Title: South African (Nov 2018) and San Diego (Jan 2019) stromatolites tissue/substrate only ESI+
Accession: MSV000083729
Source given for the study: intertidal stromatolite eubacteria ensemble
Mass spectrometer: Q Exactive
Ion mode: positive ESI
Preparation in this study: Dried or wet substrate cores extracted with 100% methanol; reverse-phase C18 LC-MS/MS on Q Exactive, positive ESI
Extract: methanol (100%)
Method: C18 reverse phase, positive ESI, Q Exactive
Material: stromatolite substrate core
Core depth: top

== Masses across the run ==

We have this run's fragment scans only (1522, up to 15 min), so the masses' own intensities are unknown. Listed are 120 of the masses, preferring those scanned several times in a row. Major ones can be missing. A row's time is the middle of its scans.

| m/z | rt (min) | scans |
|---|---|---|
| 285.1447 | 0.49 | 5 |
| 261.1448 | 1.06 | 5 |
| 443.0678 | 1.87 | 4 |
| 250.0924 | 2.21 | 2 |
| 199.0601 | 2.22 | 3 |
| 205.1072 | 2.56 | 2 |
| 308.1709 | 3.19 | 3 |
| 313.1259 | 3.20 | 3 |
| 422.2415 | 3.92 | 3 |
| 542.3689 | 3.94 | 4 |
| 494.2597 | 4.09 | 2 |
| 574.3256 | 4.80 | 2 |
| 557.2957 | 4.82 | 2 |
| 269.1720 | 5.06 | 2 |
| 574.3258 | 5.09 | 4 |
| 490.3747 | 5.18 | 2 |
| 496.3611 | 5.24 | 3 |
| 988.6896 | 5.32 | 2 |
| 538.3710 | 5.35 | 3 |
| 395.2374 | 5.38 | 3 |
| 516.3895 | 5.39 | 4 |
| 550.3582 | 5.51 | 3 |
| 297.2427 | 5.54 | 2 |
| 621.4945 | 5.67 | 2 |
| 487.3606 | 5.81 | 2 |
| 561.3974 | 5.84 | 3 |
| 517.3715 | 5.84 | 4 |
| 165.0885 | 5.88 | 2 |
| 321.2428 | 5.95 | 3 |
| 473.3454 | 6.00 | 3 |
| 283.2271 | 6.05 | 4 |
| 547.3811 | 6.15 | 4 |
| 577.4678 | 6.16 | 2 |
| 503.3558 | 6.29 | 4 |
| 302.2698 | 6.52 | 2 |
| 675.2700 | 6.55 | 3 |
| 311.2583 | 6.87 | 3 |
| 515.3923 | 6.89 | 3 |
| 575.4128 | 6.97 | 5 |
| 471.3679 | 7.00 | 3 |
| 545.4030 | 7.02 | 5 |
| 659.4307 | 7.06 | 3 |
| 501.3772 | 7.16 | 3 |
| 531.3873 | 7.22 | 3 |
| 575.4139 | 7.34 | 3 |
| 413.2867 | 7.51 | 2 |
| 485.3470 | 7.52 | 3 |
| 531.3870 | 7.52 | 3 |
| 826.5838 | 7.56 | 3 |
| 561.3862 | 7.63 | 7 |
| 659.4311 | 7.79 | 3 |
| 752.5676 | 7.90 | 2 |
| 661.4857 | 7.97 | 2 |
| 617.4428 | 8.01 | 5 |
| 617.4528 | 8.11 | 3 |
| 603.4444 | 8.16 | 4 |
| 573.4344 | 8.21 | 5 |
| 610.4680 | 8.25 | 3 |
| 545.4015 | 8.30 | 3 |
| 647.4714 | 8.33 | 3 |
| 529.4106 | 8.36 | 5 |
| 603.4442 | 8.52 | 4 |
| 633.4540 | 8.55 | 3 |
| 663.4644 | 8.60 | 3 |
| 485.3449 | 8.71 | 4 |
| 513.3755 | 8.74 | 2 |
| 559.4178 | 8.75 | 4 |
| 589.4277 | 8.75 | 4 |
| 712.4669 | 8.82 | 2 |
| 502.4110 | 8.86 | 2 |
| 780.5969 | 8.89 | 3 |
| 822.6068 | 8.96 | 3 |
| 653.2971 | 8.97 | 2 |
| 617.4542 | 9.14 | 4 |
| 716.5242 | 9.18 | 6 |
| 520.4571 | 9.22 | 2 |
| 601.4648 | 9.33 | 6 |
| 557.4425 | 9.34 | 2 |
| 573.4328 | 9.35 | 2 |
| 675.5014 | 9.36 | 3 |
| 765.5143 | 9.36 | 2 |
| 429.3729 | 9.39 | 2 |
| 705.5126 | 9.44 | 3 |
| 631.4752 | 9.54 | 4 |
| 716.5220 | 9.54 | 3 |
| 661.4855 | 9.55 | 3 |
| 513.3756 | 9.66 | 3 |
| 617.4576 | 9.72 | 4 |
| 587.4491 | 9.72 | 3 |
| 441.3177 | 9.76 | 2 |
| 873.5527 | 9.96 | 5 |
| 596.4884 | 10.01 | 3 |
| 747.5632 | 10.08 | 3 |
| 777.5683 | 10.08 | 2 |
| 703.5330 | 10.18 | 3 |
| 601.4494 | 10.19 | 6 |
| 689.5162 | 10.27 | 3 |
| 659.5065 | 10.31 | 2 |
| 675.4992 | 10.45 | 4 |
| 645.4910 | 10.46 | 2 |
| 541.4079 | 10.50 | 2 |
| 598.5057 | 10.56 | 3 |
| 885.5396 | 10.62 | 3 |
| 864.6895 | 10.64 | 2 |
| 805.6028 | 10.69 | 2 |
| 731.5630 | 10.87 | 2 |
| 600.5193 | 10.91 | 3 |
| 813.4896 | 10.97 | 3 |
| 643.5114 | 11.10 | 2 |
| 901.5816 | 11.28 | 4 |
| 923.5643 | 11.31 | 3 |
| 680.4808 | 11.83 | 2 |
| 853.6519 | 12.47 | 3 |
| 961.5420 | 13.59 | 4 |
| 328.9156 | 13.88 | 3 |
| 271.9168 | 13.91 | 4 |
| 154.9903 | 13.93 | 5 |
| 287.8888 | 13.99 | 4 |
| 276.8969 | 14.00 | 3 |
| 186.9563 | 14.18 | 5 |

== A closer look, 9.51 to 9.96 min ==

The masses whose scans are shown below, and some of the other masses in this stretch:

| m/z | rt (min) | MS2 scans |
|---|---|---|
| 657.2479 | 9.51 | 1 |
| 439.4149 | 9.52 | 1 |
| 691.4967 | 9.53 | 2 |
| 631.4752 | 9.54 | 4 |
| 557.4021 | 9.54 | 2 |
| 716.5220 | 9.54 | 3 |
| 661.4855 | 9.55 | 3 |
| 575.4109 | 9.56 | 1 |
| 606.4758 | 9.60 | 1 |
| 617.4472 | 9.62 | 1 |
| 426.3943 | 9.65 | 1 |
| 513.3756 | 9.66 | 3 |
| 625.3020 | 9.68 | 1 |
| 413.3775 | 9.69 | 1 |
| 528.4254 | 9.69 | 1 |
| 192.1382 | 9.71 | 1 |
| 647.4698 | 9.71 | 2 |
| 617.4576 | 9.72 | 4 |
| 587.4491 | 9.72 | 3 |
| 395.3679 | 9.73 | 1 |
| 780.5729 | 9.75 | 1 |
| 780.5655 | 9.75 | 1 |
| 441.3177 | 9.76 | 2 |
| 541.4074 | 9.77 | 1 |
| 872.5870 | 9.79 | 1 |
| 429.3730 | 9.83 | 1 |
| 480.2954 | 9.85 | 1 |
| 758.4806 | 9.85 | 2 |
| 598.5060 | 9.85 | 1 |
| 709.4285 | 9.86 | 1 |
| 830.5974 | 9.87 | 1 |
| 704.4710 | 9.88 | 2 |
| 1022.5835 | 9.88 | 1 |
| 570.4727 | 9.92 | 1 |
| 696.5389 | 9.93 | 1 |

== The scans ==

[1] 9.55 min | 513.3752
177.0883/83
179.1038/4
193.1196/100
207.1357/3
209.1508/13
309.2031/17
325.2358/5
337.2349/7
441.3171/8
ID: Candidate ion formulas, none certain: C27H54NaO7+ 0.26.

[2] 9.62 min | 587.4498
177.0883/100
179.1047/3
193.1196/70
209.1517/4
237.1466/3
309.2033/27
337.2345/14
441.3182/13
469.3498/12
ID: No confident match or formula.

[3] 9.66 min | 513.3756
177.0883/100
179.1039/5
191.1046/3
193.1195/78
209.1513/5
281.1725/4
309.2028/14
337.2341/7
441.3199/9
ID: Candidate ion formulas, none certain: C27H54NaO7+ 0.40.

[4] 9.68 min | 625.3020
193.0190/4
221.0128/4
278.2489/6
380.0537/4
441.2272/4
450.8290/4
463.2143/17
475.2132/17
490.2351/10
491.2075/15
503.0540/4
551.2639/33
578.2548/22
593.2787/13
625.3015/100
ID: Fragments: 593.2787 C35H37N4O5+, 551.2639 C33H35N4O4+, 491.2075 C30H27N4O3+, 490.2351 C28H32N3O5+, 463.2143 C29H27N4O2+, 278.2489 C18H32NO+. Ion C36H41N4O6+, likely [M+H]+ of C36H40N4O6; structure open.
Structure candidates for C36H40N4O6 [M+H]+, most likely first: CCC1c2cc3[nH]c4c(c3C)C(=O)C(C(=O)OC)c4c3nc(cc4[nH]c(cc(n2)C1C)c(C(C)=O)c4C)C(C)C3CCC(=O)OC, p=0.27; COC(=O)CCc1c2[nH]c(c1C)C=c1[nH]c(c(C)c1C(C)=O)=Cc1[nH]c(c(C)c1C(C)=O)C=c1[nH]c(c(CCC(=O)OC)c1C)=C2, p=0.14; COC(=O)CCC1=C(C)c2cc3[nH]c(cc3C)cc3[nH]c(cc4nc(cc1n2)C(CCC(=O)OC)=C4C)c(CCC(=O)OC)c3C, p=0.11; other, p=0.48

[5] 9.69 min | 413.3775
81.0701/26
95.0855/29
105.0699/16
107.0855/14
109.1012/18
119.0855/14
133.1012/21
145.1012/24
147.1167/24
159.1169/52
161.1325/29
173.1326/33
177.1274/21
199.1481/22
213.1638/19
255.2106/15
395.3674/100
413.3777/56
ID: Fragments: 395.3674 C29H47+, 173.1326 C13H17+, 161.1325 C12H17+, 159.1169 C12H15+. Composition C29H49O+; not identified further.

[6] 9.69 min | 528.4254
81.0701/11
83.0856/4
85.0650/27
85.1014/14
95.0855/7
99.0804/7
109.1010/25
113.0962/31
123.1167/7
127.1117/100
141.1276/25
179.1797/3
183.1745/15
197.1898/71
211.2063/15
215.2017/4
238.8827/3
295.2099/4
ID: Fragments with one fitting formula: 141.1276 C9H17O+, 113.0962 C7H13O+, 109.1010 C8H13+, 85.1014 C6H13+, 85.0650 C5H9O+. Candidate ion formulas, none certain: C30H58NO6+ 0.88.

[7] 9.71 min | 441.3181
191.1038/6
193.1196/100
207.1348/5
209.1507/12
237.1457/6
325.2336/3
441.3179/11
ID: Candidate ion formulas, none certain: C23H46NaO6+ 0.10.

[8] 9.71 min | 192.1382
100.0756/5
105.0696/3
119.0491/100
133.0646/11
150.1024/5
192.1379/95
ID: Fragments: 133.0646 C9H9O+, 119.0491 C8H7O+, 100.0756 C5H10NO+. Composition C12H18NO+; not identified further.

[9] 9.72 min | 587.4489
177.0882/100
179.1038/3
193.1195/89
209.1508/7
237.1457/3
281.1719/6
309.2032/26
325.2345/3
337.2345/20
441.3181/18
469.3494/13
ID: No confident match or formula.

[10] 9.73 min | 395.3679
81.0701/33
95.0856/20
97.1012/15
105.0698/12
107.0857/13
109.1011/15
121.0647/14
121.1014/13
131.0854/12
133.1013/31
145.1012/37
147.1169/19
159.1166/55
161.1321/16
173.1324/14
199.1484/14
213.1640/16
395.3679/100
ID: Fragment formulas: 159.1166 C12H15+, 145.1012 C11H13+, 81.0701 C6H9+. Ion formula probably C29H47+.
Structure candidates, most likely first: Ikshusterol, CCC(CCC(C)C1CCC2C3C(O)C=C4CC(O)CCC4(C)C3CCC12C)C(C)C as [M+H-2H2O]+, p=0.19; Stigmast-4-ene-3,6-diol, CCC(CCC(C)C1CCC2C3CC(O)C4=CC(O)CCC4(C)C3CCC12C)C(C)C as [M+H-2H2O]+, p=0.04; CCC(CCC(C)C1CCC2C3C=CC4=CC=CCC4(C)C3CCC12C)C(C)C as [M+H]+, p=0.04; other, p=0.73

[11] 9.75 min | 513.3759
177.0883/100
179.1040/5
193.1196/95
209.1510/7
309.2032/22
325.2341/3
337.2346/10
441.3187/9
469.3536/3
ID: Candidate ion formulas, none certain: C27H54NaO7+ 0.44.

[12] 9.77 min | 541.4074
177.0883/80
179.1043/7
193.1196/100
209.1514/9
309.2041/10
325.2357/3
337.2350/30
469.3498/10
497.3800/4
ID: Candidate ion formulas, none certain: C29H58NaO7+ 0.35.

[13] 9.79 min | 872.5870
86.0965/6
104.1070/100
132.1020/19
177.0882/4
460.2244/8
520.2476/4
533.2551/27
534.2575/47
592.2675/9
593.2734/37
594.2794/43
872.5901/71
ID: Fragments with one fitting formula: 132.1020 C6H14NO2+, 104.1070 C5H14NO+, 86.0965 C5H12N+. Commonly read as 104.1070 (choline), though other structures fit.

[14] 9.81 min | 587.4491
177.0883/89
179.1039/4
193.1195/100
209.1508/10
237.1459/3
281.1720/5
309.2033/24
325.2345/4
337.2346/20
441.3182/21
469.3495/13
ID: Not annotated.

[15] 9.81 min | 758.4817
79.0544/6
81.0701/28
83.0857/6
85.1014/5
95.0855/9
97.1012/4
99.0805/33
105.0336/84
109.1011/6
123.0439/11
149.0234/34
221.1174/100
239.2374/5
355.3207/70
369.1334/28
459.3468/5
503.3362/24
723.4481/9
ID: Fragments with one fitting formula: 99.0805 C6H11O+, 95.0855 C7H11+, 83.0857 C6H11+, 81.0701 C6H9+, 79.0544 C6H7+. Candidate ion formulas, none certain: C36H73NO13P+ 0.24; C43H68NO10+ 0.08.

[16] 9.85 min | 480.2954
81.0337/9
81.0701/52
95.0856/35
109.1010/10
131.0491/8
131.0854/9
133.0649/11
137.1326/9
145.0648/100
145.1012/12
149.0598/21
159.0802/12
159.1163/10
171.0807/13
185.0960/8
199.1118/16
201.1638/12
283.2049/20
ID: Assigned ions: 283.2049 C20H27O+, 199.1118 C14H15O+, 149.0598 C9H9O2+, 145.0648 C10H9O+, 95.0856 C7H11+, 81.0701 C6H9+. Ion formula probably C26H42NO7+.

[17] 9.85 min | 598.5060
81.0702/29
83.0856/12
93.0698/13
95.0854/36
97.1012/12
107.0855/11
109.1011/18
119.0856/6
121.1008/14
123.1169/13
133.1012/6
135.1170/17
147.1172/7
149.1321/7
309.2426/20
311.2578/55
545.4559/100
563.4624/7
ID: Ion formula probably C35H68NO6+.

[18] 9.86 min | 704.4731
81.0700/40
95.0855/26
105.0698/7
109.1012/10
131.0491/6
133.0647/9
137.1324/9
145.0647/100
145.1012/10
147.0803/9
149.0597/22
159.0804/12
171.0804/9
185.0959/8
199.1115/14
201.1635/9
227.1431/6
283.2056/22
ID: Candidate ion formulas, none certain: C40H66NO9+ 0.71. If right, neutral C40H65NO9, [M+H]+. Under C40H66NO9+: peaks explained: 145.0647 C10H9O+, 81.0700 C6H9+.

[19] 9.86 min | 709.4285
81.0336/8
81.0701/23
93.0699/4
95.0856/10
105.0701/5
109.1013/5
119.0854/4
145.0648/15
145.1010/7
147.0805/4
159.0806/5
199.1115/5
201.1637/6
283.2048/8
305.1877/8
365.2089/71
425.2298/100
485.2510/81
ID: Ion formula probably C40H62NaO9+. Another ion of the same compound would help confirm this.

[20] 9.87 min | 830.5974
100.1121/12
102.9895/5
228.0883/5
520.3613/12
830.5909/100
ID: Ion formula probably C52H80NO7+.

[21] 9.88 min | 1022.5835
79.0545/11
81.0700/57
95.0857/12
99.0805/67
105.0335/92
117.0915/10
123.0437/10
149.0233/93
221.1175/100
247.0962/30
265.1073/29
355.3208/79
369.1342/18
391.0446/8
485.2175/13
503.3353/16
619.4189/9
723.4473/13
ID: Fragments with one fitting formula: 117.0915 C6H13O2+, 99.0805 C6H11O+, 95.0857 C7H11+, 81.0700 C6H9+, 79.0545 C6H7+.

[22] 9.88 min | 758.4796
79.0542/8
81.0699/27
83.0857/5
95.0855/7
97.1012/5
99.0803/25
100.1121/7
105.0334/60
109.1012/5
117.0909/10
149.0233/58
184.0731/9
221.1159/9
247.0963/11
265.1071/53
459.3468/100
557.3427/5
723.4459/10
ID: Fragments with one fitting formula: 100.1121 C6H14N+, 95.0855 C7H11+, 83.0857 C6H11+, 81.0699 C6H9+, 79.0542 C6H7+.

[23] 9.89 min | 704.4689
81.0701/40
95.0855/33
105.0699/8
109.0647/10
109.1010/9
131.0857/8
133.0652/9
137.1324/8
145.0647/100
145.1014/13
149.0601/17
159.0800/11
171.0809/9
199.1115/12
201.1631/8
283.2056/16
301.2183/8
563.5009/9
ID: Fragments with one fitting formula: 145.1014 C11H13+, 131.0857 C10H11+, 109.1010 C8H13+, 95.0855 C7H11+, 81.0701 C6H9+. Candidate ion formulas, none certain: C47H62NO4+ 0.26.

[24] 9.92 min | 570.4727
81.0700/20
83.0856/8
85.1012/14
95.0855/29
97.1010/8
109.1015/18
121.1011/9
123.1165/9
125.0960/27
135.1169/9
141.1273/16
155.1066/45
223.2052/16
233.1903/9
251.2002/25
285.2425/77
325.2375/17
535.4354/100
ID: Peaks explained: 535.4354 C33H59O5+, 285.2425 C17H33O3+. Formula only (level 4): C33H60O6, [M+NH4]+.

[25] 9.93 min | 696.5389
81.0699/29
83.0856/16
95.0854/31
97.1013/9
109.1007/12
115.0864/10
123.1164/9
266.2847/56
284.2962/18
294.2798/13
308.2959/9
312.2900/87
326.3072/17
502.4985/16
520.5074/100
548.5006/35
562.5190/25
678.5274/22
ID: Losses from the precursor: H2O to 678.5274, C6H8O6 to 520.5074. Fragments with one fitting formula: 115.0864 C5H11N2O+, 109.1007 C8H13+, 95.0854 C7H11+, 83.0856 C6H11+, 81.0699 C6H9+. Candidate ion formulas, none certain: C38H75NNaO8+ 0.28.

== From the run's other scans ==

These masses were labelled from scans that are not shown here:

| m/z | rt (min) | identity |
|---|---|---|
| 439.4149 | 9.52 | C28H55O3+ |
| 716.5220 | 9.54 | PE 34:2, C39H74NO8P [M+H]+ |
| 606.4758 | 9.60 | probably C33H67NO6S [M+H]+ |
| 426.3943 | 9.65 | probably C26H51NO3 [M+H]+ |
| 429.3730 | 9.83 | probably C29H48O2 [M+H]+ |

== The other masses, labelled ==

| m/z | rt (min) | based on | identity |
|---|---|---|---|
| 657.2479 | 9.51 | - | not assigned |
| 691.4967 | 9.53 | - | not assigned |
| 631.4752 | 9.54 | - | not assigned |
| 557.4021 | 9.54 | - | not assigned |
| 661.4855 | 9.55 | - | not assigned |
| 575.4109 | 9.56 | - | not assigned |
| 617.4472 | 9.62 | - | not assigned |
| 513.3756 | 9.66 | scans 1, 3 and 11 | not assigned |
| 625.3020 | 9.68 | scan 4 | probably C36H40N4O6 [M+H]+ |
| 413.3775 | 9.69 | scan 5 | C29H49O+ |
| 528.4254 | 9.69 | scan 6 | not assigned |
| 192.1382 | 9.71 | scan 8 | C12H18NO+ |
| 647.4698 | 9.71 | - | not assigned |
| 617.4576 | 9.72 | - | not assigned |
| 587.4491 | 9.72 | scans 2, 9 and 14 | not assigned |
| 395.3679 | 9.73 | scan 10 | tentatively C29H47+ |
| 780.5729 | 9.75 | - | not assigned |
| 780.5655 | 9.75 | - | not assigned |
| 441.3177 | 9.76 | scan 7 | not assigned |
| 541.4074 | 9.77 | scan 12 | not assigned |
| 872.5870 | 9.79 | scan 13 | not assigned |
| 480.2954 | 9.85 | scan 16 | tentatively C26H42NO7+ |
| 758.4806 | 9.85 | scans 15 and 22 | not assigned |
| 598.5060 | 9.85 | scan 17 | tentatively C35H68NO6+ |
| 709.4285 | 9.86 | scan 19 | tentatively C40H62NaO9+ |
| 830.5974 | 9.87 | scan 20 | tentatively C52H80NO7+ |
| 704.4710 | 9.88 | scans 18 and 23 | not assigned |
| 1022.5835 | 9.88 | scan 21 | not assigned |
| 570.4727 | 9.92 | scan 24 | probably C33H60O6 [M+NH4]+ |
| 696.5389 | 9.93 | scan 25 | not assigned |